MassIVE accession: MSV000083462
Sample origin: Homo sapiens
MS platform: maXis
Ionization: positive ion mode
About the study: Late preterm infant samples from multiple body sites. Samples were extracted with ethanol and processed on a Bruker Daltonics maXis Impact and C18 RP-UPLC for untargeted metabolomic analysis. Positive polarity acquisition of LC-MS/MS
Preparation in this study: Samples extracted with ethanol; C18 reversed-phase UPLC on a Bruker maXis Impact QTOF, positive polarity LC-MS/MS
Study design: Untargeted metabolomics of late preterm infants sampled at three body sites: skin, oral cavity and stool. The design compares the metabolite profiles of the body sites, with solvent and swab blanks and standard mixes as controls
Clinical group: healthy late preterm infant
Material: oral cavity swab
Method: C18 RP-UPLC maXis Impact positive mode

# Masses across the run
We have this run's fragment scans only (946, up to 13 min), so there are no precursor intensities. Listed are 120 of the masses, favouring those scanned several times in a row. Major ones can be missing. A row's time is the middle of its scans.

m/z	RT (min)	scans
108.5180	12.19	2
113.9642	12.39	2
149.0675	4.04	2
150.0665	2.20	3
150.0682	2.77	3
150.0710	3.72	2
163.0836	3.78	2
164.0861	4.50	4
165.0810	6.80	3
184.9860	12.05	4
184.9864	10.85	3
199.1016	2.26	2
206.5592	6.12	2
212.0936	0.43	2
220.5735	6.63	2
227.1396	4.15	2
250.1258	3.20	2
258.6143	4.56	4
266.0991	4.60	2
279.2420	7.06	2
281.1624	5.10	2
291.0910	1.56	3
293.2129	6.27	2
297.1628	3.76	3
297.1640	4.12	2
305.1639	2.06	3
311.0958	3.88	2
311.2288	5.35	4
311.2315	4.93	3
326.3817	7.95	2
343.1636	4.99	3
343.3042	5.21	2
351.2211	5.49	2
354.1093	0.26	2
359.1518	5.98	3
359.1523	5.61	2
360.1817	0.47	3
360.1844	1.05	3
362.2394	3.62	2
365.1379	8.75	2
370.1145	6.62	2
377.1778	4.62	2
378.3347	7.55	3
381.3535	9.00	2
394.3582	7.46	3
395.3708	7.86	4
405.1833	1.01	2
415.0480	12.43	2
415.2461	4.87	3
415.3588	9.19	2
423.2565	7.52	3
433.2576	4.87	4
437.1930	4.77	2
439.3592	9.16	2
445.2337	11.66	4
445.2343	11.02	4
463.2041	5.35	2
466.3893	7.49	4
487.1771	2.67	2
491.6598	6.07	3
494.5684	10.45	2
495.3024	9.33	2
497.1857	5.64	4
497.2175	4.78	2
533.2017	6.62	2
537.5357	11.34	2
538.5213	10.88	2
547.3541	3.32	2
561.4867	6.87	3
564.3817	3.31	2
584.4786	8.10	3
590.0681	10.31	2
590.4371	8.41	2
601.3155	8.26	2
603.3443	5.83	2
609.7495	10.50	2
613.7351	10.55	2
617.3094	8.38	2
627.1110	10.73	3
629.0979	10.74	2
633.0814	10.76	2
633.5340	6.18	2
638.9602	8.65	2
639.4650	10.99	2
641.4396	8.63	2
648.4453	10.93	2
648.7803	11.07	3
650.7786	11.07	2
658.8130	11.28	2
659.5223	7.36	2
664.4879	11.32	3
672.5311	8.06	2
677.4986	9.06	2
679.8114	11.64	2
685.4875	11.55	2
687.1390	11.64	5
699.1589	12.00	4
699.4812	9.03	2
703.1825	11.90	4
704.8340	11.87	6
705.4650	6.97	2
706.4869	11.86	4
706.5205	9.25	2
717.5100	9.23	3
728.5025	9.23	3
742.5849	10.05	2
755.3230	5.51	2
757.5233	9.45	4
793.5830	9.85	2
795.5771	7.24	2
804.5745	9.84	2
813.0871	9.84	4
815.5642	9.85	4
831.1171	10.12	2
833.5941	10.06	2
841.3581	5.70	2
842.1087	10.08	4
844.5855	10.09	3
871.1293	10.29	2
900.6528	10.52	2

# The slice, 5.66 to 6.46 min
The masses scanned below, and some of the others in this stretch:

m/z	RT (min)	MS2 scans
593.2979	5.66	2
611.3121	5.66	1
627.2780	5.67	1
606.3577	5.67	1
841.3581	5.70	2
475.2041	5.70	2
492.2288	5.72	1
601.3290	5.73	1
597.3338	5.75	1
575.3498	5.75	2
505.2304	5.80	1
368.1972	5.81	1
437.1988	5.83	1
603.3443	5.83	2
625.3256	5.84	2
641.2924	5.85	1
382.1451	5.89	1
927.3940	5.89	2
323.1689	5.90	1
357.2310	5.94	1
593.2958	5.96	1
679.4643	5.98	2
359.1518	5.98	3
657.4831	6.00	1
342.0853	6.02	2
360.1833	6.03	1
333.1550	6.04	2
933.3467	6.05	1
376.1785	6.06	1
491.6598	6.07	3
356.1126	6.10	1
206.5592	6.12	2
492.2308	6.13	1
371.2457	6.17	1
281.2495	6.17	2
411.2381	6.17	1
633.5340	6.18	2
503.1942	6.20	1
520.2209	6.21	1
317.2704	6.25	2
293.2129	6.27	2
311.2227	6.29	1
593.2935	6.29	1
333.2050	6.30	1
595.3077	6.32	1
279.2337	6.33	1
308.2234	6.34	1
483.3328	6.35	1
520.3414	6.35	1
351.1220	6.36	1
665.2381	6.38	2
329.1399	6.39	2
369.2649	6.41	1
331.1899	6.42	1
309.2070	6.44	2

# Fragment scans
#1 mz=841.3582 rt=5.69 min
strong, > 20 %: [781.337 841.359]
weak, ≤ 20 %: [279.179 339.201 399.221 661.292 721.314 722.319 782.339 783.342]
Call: Neutral losses: C2H4O2 to 781.337, C6H12O6 to 661.292.

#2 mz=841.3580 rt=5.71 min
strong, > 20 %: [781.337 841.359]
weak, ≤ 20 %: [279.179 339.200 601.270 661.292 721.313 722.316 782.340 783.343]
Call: Neutral losses: C2H4O2 to 781.337, C6H12O6 to 661.292.

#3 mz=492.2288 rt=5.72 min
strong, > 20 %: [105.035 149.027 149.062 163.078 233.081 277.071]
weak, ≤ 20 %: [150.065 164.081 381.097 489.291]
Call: Best ion formula, uncertain: C25H34NO9+. Another ion of the same compound would help confirm this. (p = 0.82).
Peak assignments: m/z 277.071 C14H13O6+; m/z 233.081 C13H13O4+; m/z 163.078 C10H11O2+; m/z 149.062 C9H9O2+; m/z 105.035 C7H5O+

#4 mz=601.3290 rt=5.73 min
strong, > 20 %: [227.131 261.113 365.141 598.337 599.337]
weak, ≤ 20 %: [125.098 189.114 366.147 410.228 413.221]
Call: Best ion formula, uncertain: C30H49O12+. A better scan would help confirm this.

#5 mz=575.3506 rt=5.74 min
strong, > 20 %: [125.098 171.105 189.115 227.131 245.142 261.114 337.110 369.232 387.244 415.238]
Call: Best ion formula, uncertain: C29H51O11+.
Peak assignments: m/z 415.238 C21H35O8+ loss of C8H16O3; m/z 369.232 C20H33O6+; m/z 261.114 C15H17O4+; m/z 245.142 C12H21O5+; m/z 227.131 C12H19O4+; m/z 189.115 C9H17O4+; m/z 125.098 C8H13O+

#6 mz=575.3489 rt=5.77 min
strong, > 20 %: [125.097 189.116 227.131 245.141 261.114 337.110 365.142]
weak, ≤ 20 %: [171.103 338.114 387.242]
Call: Best ion formula, uncertain: C29H51O11+. A better scan would help confirm this. (p = 0.67).
Peak assignments: m/z 387.242 C20H35O7+ loss of C9H16O4; m/z 365.142 C15H25O10+; m/z 261.114 C15H17O4+; m/z 245.141 C12H21O5+; m/z 227.131 C12H19O4+; m/z 171.103 C9H15O3+; m/z 125.097 C8H13O+

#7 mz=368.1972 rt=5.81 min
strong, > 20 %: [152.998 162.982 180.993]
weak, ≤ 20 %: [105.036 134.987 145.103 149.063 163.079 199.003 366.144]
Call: Not annotated.

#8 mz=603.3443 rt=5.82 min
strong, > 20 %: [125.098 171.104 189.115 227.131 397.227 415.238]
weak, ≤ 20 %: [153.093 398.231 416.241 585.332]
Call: Best ion formula, uncertain: C30H51O12+.
Peak assignments: m/z 585.332 C30H49O11+ loss of H2O; m/z 415.238 C21H35O8+ loss of C9H16O4; m/z 397.227 C21H33O7+; m/z 227.131 C12H19O4+; m/z 189.115 C9H17O4+; m/z 171.104 C9H15O3+; m/z 153.093 C9H13O2+; m/z 125.098 C8H13O+

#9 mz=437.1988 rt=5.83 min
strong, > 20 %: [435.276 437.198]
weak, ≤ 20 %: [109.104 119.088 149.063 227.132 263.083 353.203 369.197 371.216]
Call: Best ion formula, uncertain: C24H30NaO6+. A better scan would help confirm this.

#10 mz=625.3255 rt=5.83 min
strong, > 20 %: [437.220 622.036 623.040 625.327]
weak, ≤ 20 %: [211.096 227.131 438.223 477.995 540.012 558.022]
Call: Best ion formula, uncertain: C30H50NaO12+. A better scan would help confirm this.

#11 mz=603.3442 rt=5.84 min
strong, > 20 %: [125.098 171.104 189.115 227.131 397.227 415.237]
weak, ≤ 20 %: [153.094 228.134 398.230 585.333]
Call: Best ion formula, uncertain: C30H51O12+.
Peak assignments: m/z 585.333 C30H49O11+ loss of H2O; m/z 415.237 C21H35O8+ loss of C9H16O4; m/z 397.227 C21H33O7+; m/z 227.131 C12H19O4+; m/z 189.115 C9H17O4+; m/z 171.104 C9H15O3+; m/z 153.094 C9H13O2+; m/z 125.098 C8H13O+

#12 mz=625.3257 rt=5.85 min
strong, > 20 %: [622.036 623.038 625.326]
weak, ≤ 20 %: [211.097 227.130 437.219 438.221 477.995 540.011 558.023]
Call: Best ion formula, uncertain: C30H50NaO12+. A better scan would help confirm this. Much of the strong signal is not assigned to this ion.

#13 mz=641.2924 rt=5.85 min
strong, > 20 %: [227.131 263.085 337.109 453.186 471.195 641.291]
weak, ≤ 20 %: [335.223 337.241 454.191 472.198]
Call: Candidate ion formulas, none certain: C30H45N2O13+ 0.24.

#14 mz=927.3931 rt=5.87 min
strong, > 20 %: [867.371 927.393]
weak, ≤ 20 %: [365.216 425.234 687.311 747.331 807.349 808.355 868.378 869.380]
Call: Neutral losses: C2H4O2 to 867.371, C6H12O6 to 747.331.

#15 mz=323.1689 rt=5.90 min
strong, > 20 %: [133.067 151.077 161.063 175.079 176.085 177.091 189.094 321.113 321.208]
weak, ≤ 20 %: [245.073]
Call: Candidate ion formulas, none certain: C18H27O3S+ 0.36.

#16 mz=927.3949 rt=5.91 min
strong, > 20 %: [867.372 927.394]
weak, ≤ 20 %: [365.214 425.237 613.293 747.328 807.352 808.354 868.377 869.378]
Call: Neutral losses: C2H4O2 to 867.372, C6H12O6 to 747.328.

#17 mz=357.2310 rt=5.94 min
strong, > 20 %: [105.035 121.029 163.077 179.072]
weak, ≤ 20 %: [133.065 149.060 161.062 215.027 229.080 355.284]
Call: No confident match or formula.

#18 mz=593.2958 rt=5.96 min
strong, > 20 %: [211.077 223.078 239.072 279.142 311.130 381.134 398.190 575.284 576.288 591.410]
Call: Best ion formula, uncertain: C38H41O6+. A better scan would help confirm this. (p = 0.64).
Peak assignments: m/z 575.284 C38H39O5+ loss of H2O; m/z 381.134 C22H21O6+; m/z 311.130 C19H19O4+; m/z 279.142 C19H19O2+; m/z 239.072 C15H11O3+; m/z 223.078 C15H11O2+; m/z 211.077 C14H11O2+

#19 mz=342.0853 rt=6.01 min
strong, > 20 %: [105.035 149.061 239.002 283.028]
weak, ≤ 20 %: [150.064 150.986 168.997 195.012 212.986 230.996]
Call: Candidate ion formulas, none certain: C13H17N3O6P+ 0.22.

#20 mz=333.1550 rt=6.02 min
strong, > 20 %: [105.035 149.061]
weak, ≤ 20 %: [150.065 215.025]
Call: Tentatively Diethylene glycol dibenzoate, O=C(OCCOCCOC(=O)c1ccccc1)c1ccccc1 (C18H18O5, [M+NH4]+). What was isolated is the M+1 isotope of that ion. (p = 0.68)

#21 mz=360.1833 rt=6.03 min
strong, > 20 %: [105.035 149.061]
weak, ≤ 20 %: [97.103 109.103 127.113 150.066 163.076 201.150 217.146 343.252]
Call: Best ion formula, uncertain: C20H26NO5+. (p = 0.53).
Peak assignments: m/z 217.146 C11H21O4+ loss of C9H5NO; m/z 201.150 C11H21O3+ loss of C9H5NO2; m/z 163.076 C10H11O2+ loss of C10H15NO3; m/z 149.061 C9H9O2+; m/z 127.113 C8H15O+; m/z 105.035 C7H5O+

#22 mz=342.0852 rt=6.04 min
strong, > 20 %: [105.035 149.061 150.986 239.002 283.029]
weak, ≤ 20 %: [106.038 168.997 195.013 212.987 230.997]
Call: Candidate ion formulas, none certain: C13H17N3O6P+ 0.18.

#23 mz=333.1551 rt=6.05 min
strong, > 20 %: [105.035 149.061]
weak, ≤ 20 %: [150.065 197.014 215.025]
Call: [M+NH4]+ of C18H18O5, probably Diethylene glycol dibenzoate, O=C(OCCOCCOC(=O)c1ccccc1)c1ccccc1. What was isolated is the M+1 isotope of that ion. (p = 0.76)

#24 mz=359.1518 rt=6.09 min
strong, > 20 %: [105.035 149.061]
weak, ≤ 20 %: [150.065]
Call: [M+H]+ of C20H22O6, probably Triethylene glycol dibenzoate, O=C(OCCOCCOCCOC(=O)c1ccccc1)c1ccccc1. (p = 0.89).
Possible structures for C20H22O6 [M+H]+ (probability): 89% Triethylene glycol dibenzoate, O=C(OCCOCCOCCOC(=O)c1ccccc1)c1ccccc1; 11% something else
Peak assignments: m/z 149.061 C9H9O2+; m/z 105.035 C7H5O+ benzoyl

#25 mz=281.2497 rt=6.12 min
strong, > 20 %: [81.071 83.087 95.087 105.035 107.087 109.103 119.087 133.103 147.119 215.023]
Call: Best ion formula, uncertain: C18H33O2+. (p = 0.80).
Peak assignments: m/z 147.119 C11H15+; m/z 133.103 C10H13+; m/z 119.087 C9H11+; m/z 109.103 C8H13+ loss of C10H20O2; m/z 107.087 C8H11+ loss of C10H22O2; m/z 95.087 C7H11+ loss of C11H22O2; m/z 83.087 C6H11+ loss of C12H22O2; m/z 81.071 C6H9+

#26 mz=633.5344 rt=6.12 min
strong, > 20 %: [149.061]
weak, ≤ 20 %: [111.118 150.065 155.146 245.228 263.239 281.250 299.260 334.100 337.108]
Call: Best ion formula, uncertain: C36H73O8+. A better scan would help confirm this. (p = 0.85).
Peak assignments: m/z 299.260 C18H35O3+; m/z 281.250 C18H33O2+; m/z 263.239 C18H31O+; m/z 245.228 C18H29+; m/z 149.061 C9H9O2+

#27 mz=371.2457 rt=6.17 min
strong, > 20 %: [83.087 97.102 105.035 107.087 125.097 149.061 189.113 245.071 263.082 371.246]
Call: By mass alone: 107.087 C8H11+, 97.102 C7H13+, 83.087 C6H11+. Candidate ion formulas, none certain: C20H35O6+ 0.15.

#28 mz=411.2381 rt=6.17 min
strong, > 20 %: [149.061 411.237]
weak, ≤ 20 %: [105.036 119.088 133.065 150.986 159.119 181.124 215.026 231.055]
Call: Best ion formula, uncertain: C20H36NaO7+.
Peak assignments: m/z 411.237 C20H36NaO7+ (precursor); m/z 181.124 C11H17O2+; m/z 159.119 C12H15+; m/z 149.061 C9H9O2+; m/z 133.065 C9H9O+; m/z 119.088 C9H11+; m/z 105.036 C7H5O+

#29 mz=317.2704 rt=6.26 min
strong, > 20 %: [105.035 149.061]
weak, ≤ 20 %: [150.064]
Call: Ion C18H37O4+, likely [M+H]+ of C18H36O4; structure open.

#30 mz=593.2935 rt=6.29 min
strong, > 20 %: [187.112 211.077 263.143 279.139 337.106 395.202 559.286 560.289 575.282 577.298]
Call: Best ion formula, uncertain: C38H41O6+. Another ion of the same compound would help confirm this. (p = 0.59).
Peak assignments: m/z 575.282 C38H39O5+ loss of H2O; m/z 395.202 C28H27O2+ loss of C10H14O4; m/z 337.106 C20H17O5+; m/z 279.139 C19H19O2+; m/z 263.143 C19H19O+; m/z 211.077 C14H11O2+; m/z 187.112 C13H15O+

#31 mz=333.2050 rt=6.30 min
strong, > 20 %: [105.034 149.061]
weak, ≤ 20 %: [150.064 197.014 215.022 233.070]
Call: Ion C18H30NaO4+, likely [M+Na]+ of C18H30O4; structure open. Another ion of the same compound would help confirm this. (p = 0.83).
Peak assignments: m/z 149.061 C9H9O2+; m/z 105.034 C7H5O+

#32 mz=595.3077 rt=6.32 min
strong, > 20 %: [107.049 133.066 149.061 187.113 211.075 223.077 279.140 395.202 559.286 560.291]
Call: Ion C38H43O6+, likely [M+H]+ of C38H42O6; structure open. (p = 0.76).
Peak assignments: m/z 559.286 C38H39O4+ loss of 2 H2O; m/z 395.202 C28H27O2+; m/z 279.140 C19H19O2+; m/z 223.077 C15H11O2+; m/z 211.075 C14H11O2+; m/z 187.113 C13H15O+; m/z 149.061 C9H9O2+; m/z 133.066 C9H9O+; m/z 107.049 C7H7O+

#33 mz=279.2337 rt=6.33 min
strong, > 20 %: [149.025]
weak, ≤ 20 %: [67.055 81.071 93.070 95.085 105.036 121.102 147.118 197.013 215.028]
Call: Ion formula C18H31O2+; adduct and structure open. Much of the strong signal is not assigned to this ion.

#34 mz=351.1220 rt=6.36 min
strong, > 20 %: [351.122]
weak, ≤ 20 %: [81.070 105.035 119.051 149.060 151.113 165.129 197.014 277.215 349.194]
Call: Ion formula C21H19O5+; adduct and structure open. A better scan would help confirm this.

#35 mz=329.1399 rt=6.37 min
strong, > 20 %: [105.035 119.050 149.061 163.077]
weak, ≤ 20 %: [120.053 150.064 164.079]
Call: Tentatively 2-(2-benzoyloxyethoxy)ethyl 4-methylbenzoate, Cc1ccc(C(=O)OCCOCCOC(=O)c2ccccc2)cc1 (C19H20O5, [M+H]+). (p = 0.62).
Possible structures for C19H20O5 [M+H]+ (probability): 62% 2-(2-benzoyloxyethoxy)ethyl 4-methylbenzoate, Cc1ccc(C(=O)OCCOCCOC(=O)c2ccccc2)cc1; 38% something else
Peak assignments: m/z 163.077 C10H11O2+ loss of C9H10O3; m/z 149.061 C9H9O2+ loss of C10H12O3; m/z 119.050 C8H7O+; m/z 105.035 C7H5O+

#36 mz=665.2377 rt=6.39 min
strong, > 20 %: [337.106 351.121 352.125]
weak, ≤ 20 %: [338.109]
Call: Candidate ion formulas, none certain: C39H37O10+ 0.17.

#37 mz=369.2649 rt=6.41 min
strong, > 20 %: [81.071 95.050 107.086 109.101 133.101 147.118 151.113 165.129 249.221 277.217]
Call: Likely the lipid MG 18:3;O (C21H36O5, [M+H]+). (p = 0.73).
Peak assignments: m/z 277.217 C18H29O2+ loss of C3H8O3; m/z 249.221 C17H29O+ loss of C4H8O4; m/z 165.129 C11H17O+; m/z 151.113 C10H15O+; m/z 147.118 C11H15+; m/z 133.101 C10H13+; m/z 109.101 C8H13+; m/z 107.086 C8H11+; m/z 95.050 C6H7O+; m/z 81.071 C6H9+

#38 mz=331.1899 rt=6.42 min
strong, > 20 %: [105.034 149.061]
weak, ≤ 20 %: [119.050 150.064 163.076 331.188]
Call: Tentatively 2-(2-heptoxyethoxy)ethyl benzoate, CCCCCCCOCCOCCOC(=O)c1ccccc1 (C18H28O4, [M+Na]+). (p = 0.58).
Possible structures for C18H28O4 [M+Na]+ (probability): 58% 2-(2-heptoxyethoxy)ethyl benzoate, CCCCCCCOCCOCCOC(=O)c1ccccc1; 42% something else
Peak assignments: m/z 331.188 C18H28NaO4+ (precursor); m/z 149.061 C9H9O2+ loss of C9H19NaO2; m/z 119.050 C8H7O+; m/z 105.034 C7H5O+

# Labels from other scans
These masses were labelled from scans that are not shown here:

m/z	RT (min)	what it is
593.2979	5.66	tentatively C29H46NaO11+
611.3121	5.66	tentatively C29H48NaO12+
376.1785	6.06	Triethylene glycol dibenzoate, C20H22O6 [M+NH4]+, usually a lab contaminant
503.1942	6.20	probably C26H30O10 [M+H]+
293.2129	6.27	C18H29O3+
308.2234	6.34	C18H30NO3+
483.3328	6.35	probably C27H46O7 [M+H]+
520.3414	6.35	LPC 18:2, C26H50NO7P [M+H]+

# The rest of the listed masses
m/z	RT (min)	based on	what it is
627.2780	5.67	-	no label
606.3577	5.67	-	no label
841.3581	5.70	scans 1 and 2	no label
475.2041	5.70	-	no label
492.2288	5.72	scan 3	tentatively C25H34NO9+
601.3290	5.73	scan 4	tentatively C30H49O12+
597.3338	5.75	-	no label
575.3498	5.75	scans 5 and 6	tentatively C29H51O11+
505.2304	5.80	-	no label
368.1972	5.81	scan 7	no label
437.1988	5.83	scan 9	tentatively C24H30NaO6+
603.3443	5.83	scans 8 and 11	tentatively C30H51O12+
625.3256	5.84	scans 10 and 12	tentatively C30H50NaO12+
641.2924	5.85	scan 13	no label
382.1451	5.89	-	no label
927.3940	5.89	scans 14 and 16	no label
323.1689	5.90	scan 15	no label
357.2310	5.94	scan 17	no label
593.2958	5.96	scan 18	tentatively C38H41O6+
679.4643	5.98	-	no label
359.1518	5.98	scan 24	likely Triethylene glycol dibenzoate, C20H22O6 [M+H]+, usually a lab contaminant
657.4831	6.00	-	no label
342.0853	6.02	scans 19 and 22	no label
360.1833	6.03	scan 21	tentatively C20H26NO5+
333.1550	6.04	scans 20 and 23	perhaps an isotope peak of C18H22NO5+
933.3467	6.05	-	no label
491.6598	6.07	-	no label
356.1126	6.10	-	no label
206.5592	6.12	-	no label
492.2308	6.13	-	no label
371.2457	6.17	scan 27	no label
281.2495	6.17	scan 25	tentatively C18H33O2+
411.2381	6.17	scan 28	tentatively C20H36NaO7+
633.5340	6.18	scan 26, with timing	probably [2M+H]+ of the molecule that gives 317.2704 (C18H36O4)
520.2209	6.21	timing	probably [M+NH4]+ of the molecule that gives 503.1942 (C26H30O10)
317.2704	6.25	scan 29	probably C18H36O4 [M+H]+
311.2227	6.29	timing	probably [M+H]+ of the molecule that gives 333.2050 (C18H30O4)
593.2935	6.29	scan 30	tentatively C38H41O6+
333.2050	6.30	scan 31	probably C18H30O4 [M+Na]+
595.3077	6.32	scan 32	probably C38H42O6 [M+H]+
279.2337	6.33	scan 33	probably C18H31O2+ (the spectrum may be mixed)
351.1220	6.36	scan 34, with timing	probably C21H19O5+, though it may just be [M+Na]+ of the molecule that gives 329.1399 (tentatively 2-(2-benzoyloxyethoxy)ethyl 4-methylbenzoate), usually a lab contaminant
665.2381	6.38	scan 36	no label
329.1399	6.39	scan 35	tentatively 2-(2-benzoyloxyethoxy)ethyl 4-methylbenzoate, C19H20O5 [M+H]+, usually a lab contaminant
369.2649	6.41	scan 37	likely MG 18:3;O, C21H36O5 [M+H]+
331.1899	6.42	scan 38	tentatively 2-(2-heptoxyethoxy)ethyl benzoate, C18H28O4 [M+Na]+, usually a lab contaminant
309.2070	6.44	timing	probably [M+H]+ of the molecule that gives 331.1899 (tentatively 2-(2-heptoxyethoxy)ethyl benzoate), usually a lab contaminant

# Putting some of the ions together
- At 6.20 min, 2 masses probably come from one molecule, C26H30O10: 503.1942 [M+H]+ and 520.2209 [M+NH4]+.
- At 6.25 min, 2 masses probably come from one molecule, C18H36O4: 317.2704 [M+H]+ and 633.5340 [2M+H]+.
- At 6.30 min, 2 masses probably come from one molecule, C18H30O4: 333.2050 [M+Na]+ and 311.2227 [M+H]+.
- At 6.42 min, 2 masses probably come from one molecule, tentatively 2-(2-heptoxyethoxy)ethyl benzoate (C18H28O4), usually a lab contaminant: 331.1899 [M+Na]+ and 309.2070 [M+H]+.